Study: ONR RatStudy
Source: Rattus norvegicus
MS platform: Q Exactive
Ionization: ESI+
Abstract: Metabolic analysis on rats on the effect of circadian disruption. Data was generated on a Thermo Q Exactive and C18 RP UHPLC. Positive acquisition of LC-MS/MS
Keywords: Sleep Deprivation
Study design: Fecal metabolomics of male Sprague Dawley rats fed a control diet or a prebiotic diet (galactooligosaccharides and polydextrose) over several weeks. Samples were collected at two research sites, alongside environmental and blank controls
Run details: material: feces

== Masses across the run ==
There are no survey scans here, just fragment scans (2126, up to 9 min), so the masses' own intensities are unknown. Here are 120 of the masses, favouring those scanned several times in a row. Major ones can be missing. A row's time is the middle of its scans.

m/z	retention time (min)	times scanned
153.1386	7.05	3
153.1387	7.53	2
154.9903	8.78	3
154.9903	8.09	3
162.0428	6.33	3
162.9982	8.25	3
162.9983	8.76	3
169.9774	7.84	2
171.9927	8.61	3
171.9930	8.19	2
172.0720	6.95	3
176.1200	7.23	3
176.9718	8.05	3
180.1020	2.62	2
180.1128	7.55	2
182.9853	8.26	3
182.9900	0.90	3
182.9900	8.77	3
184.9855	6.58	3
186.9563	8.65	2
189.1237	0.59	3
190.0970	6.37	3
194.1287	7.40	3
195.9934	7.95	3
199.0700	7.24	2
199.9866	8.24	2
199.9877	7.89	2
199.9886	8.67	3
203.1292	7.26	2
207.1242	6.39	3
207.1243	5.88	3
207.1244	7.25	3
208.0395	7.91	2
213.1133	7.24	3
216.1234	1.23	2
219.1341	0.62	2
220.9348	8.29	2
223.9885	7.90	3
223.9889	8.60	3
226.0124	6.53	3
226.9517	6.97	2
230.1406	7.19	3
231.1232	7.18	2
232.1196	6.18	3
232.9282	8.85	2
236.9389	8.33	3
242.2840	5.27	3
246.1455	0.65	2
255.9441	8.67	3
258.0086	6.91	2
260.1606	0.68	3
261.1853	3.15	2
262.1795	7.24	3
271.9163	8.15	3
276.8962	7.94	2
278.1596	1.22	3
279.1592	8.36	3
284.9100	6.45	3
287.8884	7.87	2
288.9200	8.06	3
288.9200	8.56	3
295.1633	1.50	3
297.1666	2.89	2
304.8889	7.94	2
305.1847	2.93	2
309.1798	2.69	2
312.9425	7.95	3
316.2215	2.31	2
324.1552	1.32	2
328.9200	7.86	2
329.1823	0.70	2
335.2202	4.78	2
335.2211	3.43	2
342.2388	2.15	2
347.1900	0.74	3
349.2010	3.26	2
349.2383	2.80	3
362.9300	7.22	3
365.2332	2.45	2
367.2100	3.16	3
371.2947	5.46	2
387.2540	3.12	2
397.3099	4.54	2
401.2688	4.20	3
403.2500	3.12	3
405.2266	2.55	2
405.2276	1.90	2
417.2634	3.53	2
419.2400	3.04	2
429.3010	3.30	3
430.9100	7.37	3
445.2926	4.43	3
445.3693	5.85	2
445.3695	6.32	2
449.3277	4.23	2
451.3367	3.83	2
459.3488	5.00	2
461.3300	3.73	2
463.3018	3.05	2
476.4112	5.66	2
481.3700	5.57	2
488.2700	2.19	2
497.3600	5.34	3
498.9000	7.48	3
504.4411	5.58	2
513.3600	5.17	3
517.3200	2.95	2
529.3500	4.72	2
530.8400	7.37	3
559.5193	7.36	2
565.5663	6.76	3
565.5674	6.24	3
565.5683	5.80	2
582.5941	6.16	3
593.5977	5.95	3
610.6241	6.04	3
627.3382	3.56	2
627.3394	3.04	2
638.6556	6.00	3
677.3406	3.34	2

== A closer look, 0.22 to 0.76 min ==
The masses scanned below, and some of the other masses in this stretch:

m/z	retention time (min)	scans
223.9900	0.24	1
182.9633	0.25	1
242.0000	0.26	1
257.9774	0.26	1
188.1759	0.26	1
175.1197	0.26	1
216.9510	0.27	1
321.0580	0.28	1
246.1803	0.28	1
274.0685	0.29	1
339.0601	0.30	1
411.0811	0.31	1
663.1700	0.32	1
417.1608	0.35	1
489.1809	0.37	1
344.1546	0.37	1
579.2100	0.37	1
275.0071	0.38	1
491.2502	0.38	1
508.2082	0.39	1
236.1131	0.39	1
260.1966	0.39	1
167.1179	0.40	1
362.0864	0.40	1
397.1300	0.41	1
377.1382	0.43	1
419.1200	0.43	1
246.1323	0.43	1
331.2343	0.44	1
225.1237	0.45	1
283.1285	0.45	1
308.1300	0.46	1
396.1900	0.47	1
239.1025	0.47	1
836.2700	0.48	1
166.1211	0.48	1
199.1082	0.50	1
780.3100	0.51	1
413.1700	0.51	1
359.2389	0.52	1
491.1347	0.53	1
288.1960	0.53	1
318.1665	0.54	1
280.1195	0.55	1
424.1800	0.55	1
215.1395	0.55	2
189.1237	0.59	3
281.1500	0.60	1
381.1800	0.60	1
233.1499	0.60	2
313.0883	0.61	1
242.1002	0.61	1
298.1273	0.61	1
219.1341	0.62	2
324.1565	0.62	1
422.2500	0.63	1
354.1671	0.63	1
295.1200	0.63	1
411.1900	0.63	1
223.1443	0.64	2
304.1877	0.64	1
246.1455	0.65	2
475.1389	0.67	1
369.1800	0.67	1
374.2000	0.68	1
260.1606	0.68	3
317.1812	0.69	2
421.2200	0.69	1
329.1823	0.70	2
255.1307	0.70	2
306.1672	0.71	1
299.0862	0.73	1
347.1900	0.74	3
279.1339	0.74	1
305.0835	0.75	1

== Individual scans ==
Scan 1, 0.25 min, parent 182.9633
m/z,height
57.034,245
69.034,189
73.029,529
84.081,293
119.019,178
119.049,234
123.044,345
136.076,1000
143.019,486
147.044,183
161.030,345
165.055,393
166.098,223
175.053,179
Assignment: No formula scored well. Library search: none.

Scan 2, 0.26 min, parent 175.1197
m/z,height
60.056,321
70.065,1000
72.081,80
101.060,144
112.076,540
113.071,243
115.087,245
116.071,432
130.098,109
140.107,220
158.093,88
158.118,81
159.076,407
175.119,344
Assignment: Likely Arginine, NC(N)=NCCCC(N)C(=O)O (C6H14N4O2, [M+H]+). Class: Carboxylic acids and derivatives.
Peak assignments:
  70.065: C4H8N+
  72.081: C4H10N+
  113.071: C5H9N2O+
  115.087: C5H11N2O+
  116.071: C5H10NO2+ from *CCCC(N)C(=O)O
  130.098: C5H12N3O+
  158.093: C6H12N3O2+
  175.119: C6H15N4O2+ precursor
Possible structures for C6H14N4O2 [M+H]+ (probability):
  Arginine, NC(N)=NCCCC(N)C(=O)O, p=0.88
  other, p=0.12

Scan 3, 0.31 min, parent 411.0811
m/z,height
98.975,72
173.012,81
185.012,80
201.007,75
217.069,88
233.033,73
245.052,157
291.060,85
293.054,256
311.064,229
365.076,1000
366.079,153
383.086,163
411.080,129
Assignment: Precursor loses CO to 383.086, CH2O2 to 365.076. No formula scored well. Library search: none.

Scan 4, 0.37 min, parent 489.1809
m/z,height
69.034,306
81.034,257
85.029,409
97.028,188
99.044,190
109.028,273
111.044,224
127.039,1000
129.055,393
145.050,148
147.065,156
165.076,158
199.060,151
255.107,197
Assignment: Precursor loses C12H20O10 to 165.076. Low-mass fragments fit 85.029 C4H5O2+. No formula scored well. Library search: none.

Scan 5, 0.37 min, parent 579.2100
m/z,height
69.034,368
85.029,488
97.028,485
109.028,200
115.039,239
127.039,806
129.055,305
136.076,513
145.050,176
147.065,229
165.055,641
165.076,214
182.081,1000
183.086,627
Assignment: Likely formula C21H38O18 ([M+H]+, ion C21H39O18+).
Peak assignments:
  69.034: C4H5O+
  85.029: C4H5O2+
  97.028: C5H5O2+
  109.028: C6H5O2+
  115.039: C5H7O3+
  127.039: C6H7O3+
  129.055: C6H9O3+
  145.050: C6H9O4+
  147.065: C6H11O4+
  165.055: C9H9O3+
  165.076: C6H13O5+
  183.086: C6H15O6+

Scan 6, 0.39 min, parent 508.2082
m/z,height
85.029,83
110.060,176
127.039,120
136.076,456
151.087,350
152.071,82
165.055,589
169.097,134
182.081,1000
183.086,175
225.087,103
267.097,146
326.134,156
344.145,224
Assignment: Low-mass fragments fit 85.029 C4H5O2+. No formula scored well. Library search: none.

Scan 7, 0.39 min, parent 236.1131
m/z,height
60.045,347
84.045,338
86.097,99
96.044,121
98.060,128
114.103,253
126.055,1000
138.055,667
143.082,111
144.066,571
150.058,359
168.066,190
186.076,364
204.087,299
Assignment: Likely Methyl 2-acetamido-2-deoxy-glucopyranoside, COC1OC(CO)C(O)C(O)C1NC(C)=O or a close isomer (C9H17NO6, [M+H]+). Class: Organooxygen compounds.
Peak assignments:
  60.045: C2H6NO+
  84.045: C4H6NO+
  86.097: C5H12N+
  96.044: C5H6NO+
  98.060: C5H8NO+
  126.055: C6H8NO2+
  138.055: C7H8NO2+
  144.066: C6H10NO3+
  168.066: C8H10NO3+
  186.076: C8H12NO4+
  204.087: C8H14NO5+
Possible structures for C9H17NO6 [M+H]+ (probability):
  Methyl 2-acetamido-2-deoxy-glucopyranoside, COC1OC(CO)C(O)C(O)C1NC(C)=O, p=0.29
  COC1OC(CO)C(O)C(NC(C)=O)C1O, p=0.04
  COC1OC(C(O)CO)C(O)C1NC(C)=O, p=0.03
  other, p=0.64

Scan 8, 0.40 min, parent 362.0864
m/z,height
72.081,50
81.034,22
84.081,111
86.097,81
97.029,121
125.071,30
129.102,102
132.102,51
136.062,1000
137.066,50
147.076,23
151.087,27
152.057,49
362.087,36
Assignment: Likely formula C11H16N5O7P ([M+H]+, ion C11H17N5O7P+).
Peak assignments:
  72.081: C4H10N+
  84.081: C5H10N+
  86.097: C5H12N+
  97.029: C5H5O2+
  129.102: C6H13N2O+
  132.102: C6H14NO2+
  136.062: C5H6N5+
  152.057: C5H6N5O+
  362.087: C11H17N5O7P+ precursor
Possible structures for C11H16N5O7P [M+H]+ (probability):
  COP(=O)(O)OCC1OC(n2cnc3c(N)ncnc32)C(O)C1O, p=0.21
  2'-O-methyladenosine 5'-monophosphate, COC1C(O)C(COP(=O)(O)O)OC1n1cnc2c(N)ncnc21, p=0.04
  other, p=0.75

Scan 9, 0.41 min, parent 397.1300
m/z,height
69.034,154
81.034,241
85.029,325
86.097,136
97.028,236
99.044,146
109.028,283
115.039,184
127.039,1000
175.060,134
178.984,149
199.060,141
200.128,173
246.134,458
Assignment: Low-mass fragments fit 115.039 C5H7O3+, 86.097 C5H12N+, 85.029 C4H5O2+. No formula scored well. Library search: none.

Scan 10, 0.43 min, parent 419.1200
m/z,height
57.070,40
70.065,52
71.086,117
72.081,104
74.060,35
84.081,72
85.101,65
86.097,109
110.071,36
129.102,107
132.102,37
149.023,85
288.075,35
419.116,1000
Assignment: Low-mass fragments fit 86.097 C5H12N+, 85.101 C6H13+, 84.081 C5H10N+, 74.060 C3H8NO+, 72.081 C4H10N+, 71.086 C5H11+, 70.065 C4H8N+, 57.070 C4H9+. Possible markers: 86.097 (leucine or isoleucine immonium), 84.081 (lysine or pipecolate immonium), 70.065 (proline immonium). Tentative formulas, best first: C18H19N4O8+ 0.17. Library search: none.

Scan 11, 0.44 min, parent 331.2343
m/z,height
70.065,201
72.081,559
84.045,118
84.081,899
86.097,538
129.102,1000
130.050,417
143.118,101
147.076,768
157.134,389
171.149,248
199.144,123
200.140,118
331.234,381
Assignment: Tentatively Lys-Ala-Leu, CC(C)CC(NC(=O)C(C)NC(=O)C(N)CCCCN)C(=O)O or a related isomer (C15H30N4O4, [M+H]+). Class: Polypeptides.
Peak assignments:
  70.065: C4H8N+
  72.081: C4H10N+
  84.045: C4H6NO+
  84.081: C5H10N+
  86.097: C5H12N+
  129.102: C6H13N2O+
  130.050: C5H8NO3+
  143.118: C7H15N2O+
  147.076: C5H11N2O3+
  157.134: C8H17N2O+
  171.149: C9H19N2O+
  199.144: C10H19N2O2+
  200.140: C9H18N3O2+
  331.234: C15H31N4O4+ precursor

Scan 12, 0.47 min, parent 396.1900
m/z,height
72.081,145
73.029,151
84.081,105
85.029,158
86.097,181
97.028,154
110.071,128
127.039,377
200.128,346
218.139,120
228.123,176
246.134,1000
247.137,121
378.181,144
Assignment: Likely formula C16H29NO10 ([M+H]+, ion C16H30NO10+).
Peak assignments:
  72.081: C4H10N+
  73.029: C3H5O2+
  84.081: C5H10N+
  85.029: C4H5O2+
  86.097: C5H12N+
  97.028: C5H5O2+
  127.039: C6H7O3+
  200.128: C10H18NO3+
  218.139: C10H20NO4+
  228.123: C11H18NO4+
  246.134: C11H20NO5+

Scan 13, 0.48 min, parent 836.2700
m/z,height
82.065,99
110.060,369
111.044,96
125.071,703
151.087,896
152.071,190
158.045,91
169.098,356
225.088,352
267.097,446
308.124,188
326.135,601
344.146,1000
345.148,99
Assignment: Low-mass fragments fit 82.065 C5H8N+. No formula scored well. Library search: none.

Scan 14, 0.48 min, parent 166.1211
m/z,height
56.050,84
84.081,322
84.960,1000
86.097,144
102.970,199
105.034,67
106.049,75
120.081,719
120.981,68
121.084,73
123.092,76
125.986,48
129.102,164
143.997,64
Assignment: Low-mass fragments fit 123.092 C7H11N2+, 120.081 C8H10N+, 86.097 C5H12N+, 84.081 C5H10N+, 56.050 C3H6N+. Possible markers: 120.081 (phenylalanine immonium), 84.081 (lysine or pipecolate immonium). No formula scored well. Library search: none.

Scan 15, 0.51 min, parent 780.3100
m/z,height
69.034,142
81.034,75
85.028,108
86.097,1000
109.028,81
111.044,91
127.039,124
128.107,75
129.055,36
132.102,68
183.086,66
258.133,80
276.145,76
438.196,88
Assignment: Low-mass fragments fit 86.097 C5H12N+, 85.028 C4H5O2+, 69.034 C4H5O+. Possible markers: 86.097 (leucine or isoleucine immonium). No formula scored well. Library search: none.

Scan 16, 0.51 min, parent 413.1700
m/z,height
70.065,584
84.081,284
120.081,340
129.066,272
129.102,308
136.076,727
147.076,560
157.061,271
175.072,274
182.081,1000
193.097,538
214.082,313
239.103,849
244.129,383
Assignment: Tentative formulas, best first: C22H25N2O6+ 0.80. The first would be C22H24N2O6 as [M+H]+. Under C22H25N2O6+: assigned product ions: 239.103 C11H15N2O4+, 193.097 C10H13N2O2+, 182.081 C9H12NO3+, 175.072 C6H11N2O4+, 157.061 C6H9N2O3+, 147.076 C5H11N2O3+, 136.076 C8H10NO+, 129.102 C6H13N2O+, 129.066 C5H9N2O2+, 120.081 C8H10N+, 84.081 C5H10N+, 70.065 C4H8N+. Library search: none.

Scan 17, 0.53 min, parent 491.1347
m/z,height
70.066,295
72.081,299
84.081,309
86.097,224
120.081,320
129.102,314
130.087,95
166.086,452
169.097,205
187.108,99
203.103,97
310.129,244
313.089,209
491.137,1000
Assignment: Low-mass fragments fit 120.081 C8H10N+, 86.097 C5H12N+, 84.081 C5H10N+, 72.081 C4H10N+, 70.066 C4H8N+. Possible markers: 120.081 (phenylalanine immonium), 86.097 (leucine or isoleucine immonium), 84.081 (lysine or pipecolate immonium). No formula scored well. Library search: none.

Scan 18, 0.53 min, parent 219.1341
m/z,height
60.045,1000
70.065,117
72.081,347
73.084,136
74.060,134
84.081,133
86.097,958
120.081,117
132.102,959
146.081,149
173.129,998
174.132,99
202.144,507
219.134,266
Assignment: Tentatively Serylleucine, CC(C)CC(NC(=O)C(N)CO)C(=O)O or a related isomer (C9H18N2O4, [M+H]+). Class: Carboxylic acids and derivatives.
Peak assignments:
  60.045: C2H6NO+
  70.065: C4H8N+
  72.081: C4H10N+
  74.060: C3H8NO+
  84.081: C5H10N+
  86.097: C5H12N+
  120.081: C8H10N+
  132.102: C6H14NO2+
  146.081: C6H12NO3+
  173.129: C8H17N2O2+
  219.134: C9H19N2O4+ precursor
Possible structures for C9H18N2O4 [M+H]+ (probability):
  Serylleucine, CC(C)CC(NC(=O)C(N)CO)C(=O)O, p=0.19
  Ser-Ile, CCC(C)C(NC(=O)C(N)CO)C(=O)O, p=0.19
  other, p=0.62

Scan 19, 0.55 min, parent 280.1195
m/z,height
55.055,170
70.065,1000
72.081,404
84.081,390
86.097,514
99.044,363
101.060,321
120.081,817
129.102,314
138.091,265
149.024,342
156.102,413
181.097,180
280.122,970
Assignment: Ion formula probably C11H22NO5S+.
Peak assignments:
  55.055: C4H7+
  70.065: C4H8N+
  72.081: C4H10N+
  84.081: C5H10N+
  86.097: C5H12N+
  99.044: C5H7O2+
  101.060: C5H9O2+
  120.081: C8H10N+
  138.091: C8H12NO+
  149.024: C8H5O3+
  156.102: C8H14NO2+
  280.122: C11H22NO5S+ precursor

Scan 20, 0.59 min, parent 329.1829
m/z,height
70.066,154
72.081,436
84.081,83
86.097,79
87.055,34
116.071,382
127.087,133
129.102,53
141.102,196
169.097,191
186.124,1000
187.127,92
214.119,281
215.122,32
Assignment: Tentatively Asn-Val-Pro, CC(C)C(NC(=O)C(N)CC(N)=O)C(=O)N1CCCC1C(=O)O or a related isomer (C14H24N4O5, [M+H]+). Class: Carboxylic acids and derivatives.
Peak assignments:
  70.066: C4H8N+
  72.081: C4H10N+
  84.081: C5H10N+
  86.097: C5H12N+
  116.071: C5H10NO2+
  127.087: C6H11N2O+
  129.102: C6H13N2O+
  141.102: C7H13N2O+
  169.097: C8H13N2O2+
  186.124: C8H16N3O2+
  214.119: C9H16N3O3+

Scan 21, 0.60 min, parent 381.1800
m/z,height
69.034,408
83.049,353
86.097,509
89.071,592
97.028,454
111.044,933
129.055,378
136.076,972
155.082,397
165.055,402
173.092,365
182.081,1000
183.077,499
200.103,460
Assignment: Ion formula probably C22H25N2O4+.
Peak assignments:
  69.034: C4H5O+
  83.049: C5H7O+
  86.097: C5H12N+
  89.071: C3H9N2O+
  97.028: C5H5O2+
  111.044: C6H7O2+
  129.055: C6H9O3+
  136.076: C8H10NO+
  155.082: C7H11N2O2+
  165.055: C9H9O3+
  173.092: C7H13N2O3+
  182.081: C9H12NO3+
  183.077: C8H11N2O3+

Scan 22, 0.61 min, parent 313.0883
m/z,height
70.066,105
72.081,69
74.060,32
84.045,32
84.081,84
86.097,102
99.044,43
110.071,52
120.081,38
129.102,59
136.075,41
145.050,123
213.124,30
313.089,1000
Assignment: Low-mass fragments fit 86.097 C5H12N+, 84.081 C5H10N+, 84.045 C4H6NO+, 74.060 C3H8NO+, 72.081 C4H10N+, 70.066 C4H8N+. Possible markers: 86.097 (leucine or isoleucine immonium), 84.081 (lysine or pipecolate immonium), 84.045 (glutamate or glutamine fragment). No formula scored well. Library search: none.

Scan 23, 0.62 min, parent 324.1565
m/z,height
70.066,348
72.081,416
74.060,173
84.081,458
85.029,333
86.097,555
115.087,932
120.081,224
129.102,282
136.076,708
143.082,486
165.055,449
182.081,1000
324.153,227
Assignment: Tentatively Ala-Ala-Tyr, CC(N)C(=O)NC(C)C(=O)NC(Cc1ccc(O)cc1)C(=O)O or a related isomer (C15H21N3O5, [M+H]+).
Peak assignments:
  70.066: C4H8N+
  72.081: C4H10N+
  74.060: C3H8NO+
  84.081: C5H10N+
  85.029: C4H5O2+
  86.097: C5H12N+
  115.087: C5H11N2O+
  120.081: C8H10N+
  129.102: C6H13N2O+
  136.076: C8H10NO+
  143.082: C6H11N2O2+
  165.055: C9H9O3+
  182.081: C9H12NO3+
  324.153: C15H22N3O5+ precursor

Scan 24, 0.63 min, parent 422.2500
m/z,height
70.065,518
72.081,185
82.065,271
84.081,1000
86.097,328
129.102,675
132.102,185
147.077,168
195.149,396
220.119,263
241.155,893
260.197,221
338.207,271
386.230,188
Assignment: Likely formula C18H35N3O8 ([M+H]+, ion C18H36N3O8+). Class: Carboxylic acids and derivatives.
Peak assignments:
  70.065: C4H8N+
  72.081: C4H10N+
  82.065: C5H8N+
  84.081: C5H10N+
  86.097: C5H12N+
  129.102: C6H13N2O+
  132.102: C6H14NO2+
  147.077: C5H11N2O3+
  195.149: C11H19N2O+
  220.119: C9H18NO5+
  241.155: C12H21N2O3+
  260.197: C12H26N3O3+
  338.207: C17H28N3O4+
  386.230: C18H32N3O6+

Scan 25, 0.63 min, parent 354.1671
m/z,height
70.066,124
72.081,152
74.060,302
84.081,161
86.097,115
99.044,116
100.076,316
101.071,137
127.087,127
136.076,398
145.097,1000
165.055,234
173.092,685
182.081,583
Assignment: Ion formula probably C16H24N3O6+. This scan alone may not settle the call.
Peak assignments:
  70.066: C4H8N+
  72.081: C4H10N+
  74.060: C3H8NO+
  84.081: C5H10N+
  86.097: C5H12N+
  99.044: C5H7O2+
  100.076: C5H10NO+
  101.071: C4H9N2O+
  127.087: C6H11N2O+
  136.076: C8H10NO+
  145.097: C6H13N2O2+
  165.055: C9H9O3+
  173.092: C7H13N2O3+
  182.081: C9H12NO3+
Possible structures for C16H23N3O6 [M+H]+ (probability):
  Thr-Ala-Tyr, CC(NC(=O)C(N)C(C)O)C(=O)NC(Cc1ccc(O)cc1)C(=O)O, p=0.06
  Ala-Thr-Tyr, CC(N)C(=O)NC(C(=O)NC(Cc1ccc(O)cc1)C(=O)O)C(C)O, p=0.06
  other, p=0.88

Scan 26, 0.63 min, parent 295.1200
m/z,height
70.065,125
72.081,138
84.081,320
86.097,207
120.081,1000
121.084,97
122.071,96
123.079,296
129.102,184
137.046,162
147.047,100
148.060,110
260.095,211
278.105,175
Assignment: Low-mass fragments fit 120.081 C8H10N+, 86.097 C5H12N+, 84.081 C5H10N+, 72.081 C4H10N+, 70.065 C4H8N+. Possible markers: 120.081 (phenylalanine immonium), 86.097 (leucine or isoleucine immonium), 84.081 (lysine or pipecolate immonium). No formula scored well. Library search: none.

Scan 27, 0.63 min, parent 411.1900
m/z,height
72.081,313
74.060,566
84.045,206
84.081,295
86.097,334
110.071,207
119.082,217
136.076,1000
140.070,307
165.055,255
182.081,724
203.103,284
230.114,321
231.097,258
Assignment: Low-mass fragments fit 86.097 C5H12N+, 84.081 C5H10N+, 84.045 C4H6NO+, 74.060 C3H8NO+, 72.081 C4H10N+. Possible markers: 86.097 (leucine or isoleucine immonium), 84.081 (lysine or pipecolate immonium), 84.045 (glutamate or glutamine fragment). Tentative formulas, best first: C23H27N2O5+ 0.33. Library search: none.

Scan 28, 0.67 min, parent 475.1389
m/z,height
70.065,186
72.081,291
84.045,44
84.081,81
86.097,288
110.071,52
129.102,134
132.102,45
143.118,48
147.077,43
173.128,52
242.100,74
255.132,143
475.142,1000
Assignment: Low-mass fragments fit 86.097 C5H12N+, 84.081 C5H10N+, 84.045 C4H6NO+, 72.081 C4H10N+, 70.065 C4H8N+. Possible markers: 86.097 (leucine or isoleucine immonium), 84.081 (lysine or pipecolate immonium), 84.045 (glutamate or glutamine fragment). No formula scored well. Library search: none.

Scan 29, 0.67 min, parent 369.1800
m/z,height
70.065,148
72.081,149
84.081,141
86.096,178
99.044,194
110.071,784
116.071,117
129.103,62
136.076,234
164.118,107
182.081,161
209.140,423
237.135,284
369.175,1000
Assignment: Low-mass fragments fit 129.103 C6H13N2O+, 116.071 C5H10NO2+, 86.096 C5H12N+, 84.081 C5H10N+, 72.081 C4H10N+, 70.065 C4H8N+. Possible markers: 86.096 (leucine or isoleucine immonium), 84.081 (lysine or pipecolate immonium), 70.065 (proline immonium). No formula scored well. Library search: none.

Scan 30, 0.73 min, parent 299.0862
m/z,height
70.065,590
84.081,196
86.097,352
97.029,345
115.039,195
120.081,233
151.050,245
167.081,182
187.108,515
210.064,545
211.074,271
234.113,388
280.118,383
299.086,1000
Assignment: Likely formula C12H14N2O7 ([M+H]+, ion C12H15N2O7+).
Peak assignments:
  70.065: C4H8N+
  84.081: C5H10N+
  97.029: C5H5O2+
  115.039: C5H7O3+
  120.081: C8H10N+
  151.050: C7H7N2O2+
  167.081: C8H11N2O2+
  210.064: C9H10N2O4+•
  299.086: C12H15N2O7+ precursor
Possible structures for C12H14N2O7 [M+H]+ (probability):
  O=C(O)C1=NC(C(=O)O)CC(C=CNC(CO)C(=O)O)=C1 (in silico), p=0.22
  other, p=0.78

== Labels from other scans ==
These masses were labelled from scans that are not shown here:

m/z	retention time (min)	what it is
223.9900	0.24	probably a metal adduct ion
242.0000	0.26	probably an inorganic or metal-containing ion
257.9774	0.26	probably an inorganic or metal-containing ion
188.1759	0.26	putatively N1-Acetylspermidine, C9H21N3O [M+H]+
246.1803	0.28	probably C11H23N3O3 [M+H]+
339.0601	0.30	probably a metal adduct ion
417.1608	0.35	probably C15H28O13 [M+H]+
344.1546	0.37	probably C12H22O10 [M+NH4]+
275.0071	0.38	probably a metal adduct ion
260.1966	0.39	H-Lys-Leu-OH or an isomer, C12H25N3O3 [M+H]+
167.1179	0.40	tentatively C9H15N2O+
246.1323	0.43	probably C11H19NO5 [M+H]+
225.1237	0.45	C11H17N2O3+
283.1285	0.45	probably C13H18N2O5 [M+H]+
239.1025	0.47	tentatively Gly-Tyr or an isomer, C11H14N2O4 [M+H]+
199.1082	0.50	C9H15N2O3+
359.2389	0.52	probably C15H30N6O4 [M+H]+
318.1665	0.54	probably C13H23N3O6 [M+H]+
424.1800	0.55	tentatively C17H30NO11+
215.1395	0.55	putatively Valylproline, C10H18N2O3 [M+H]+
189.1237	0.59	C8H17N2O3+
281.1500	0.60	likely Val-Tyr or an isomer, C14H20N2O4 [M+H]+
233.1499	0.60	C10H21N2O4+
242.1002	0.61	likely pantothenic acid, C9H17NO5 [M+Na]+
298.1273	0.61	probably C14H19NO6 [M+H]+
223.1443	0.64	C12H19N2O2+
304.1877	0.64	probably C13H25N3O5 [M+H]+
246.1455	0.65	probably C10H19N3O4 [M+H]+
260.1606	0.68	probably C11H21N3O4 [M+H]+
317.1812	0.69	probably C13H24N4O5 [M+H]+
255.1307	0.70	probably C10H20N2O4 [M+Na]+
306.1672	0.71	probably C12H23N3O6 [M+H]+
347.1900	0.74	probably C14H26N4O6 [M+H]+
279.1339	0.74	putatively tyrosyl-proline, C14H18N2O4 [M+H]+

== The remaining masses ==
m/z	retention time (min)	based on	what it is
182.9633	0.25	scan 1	unassigned
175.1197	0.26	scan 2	likely Arginine, C6H14N4O2 [M+H]+
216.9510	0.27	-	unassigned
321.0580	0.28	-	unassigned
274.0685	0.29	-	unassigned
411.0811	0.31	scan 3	unassigned
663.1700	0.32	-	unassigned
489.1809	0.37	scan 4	unassigned
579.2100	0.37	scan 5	probably C21H38O18 [M+H]+
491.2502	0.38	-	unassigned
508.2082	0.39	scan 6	unassigned
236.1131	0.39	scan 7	likely Methyl 2-acetamido-2-deoxy-glucopyranoside or an isomer, C9H17NO6 [M+H]+
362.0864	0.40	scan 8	probably C11H16N5O7P [M+H]+
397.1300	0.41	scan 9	unassigned
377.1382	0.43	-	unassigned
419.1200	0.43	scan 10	unassigned
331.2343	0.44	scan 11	tentatively Lys-Ala-Leu or an isomer, C15H30N4O4 [M+H]+
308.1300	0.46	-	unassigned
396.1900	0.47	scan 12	probably C16H29NO10 [M+H]+
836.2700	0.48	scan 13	unassigned
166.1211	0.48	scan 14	unassigned
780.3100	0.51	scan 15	unassigned
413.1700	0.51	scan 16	unassigned
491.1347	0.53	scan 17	unassigned
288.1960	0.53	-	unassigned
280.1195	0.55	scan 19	tentatively C11H22NO5S+
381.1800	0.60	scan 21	tentatively C22H25N2O4+
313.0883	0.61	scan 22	unassigned
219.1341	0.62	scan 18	tentatively Serylleucine or an isomer, C9H18N2O4 [M+H]+
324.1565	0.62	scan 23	tentatively Ala-Ala-Tyr or an isomer, C15H21N3O5 [M+H]+
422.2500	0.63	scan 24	probably C18H35N3O8 [M+H]+
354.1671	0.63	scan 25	tentatively C16H24N3O6+
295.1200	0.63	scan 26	unassigned
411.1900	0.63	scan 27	unassigned
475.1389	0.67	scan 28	unassigned
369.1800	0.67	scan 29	unassigned
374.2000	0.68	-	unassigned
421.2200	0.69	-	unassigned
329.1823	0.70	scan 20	tentatively Asn-Val-Pro or an isomer, C14H24N4O5 [M+H]+
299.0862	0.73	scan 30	probably C12H14N2O7 [M+H]+
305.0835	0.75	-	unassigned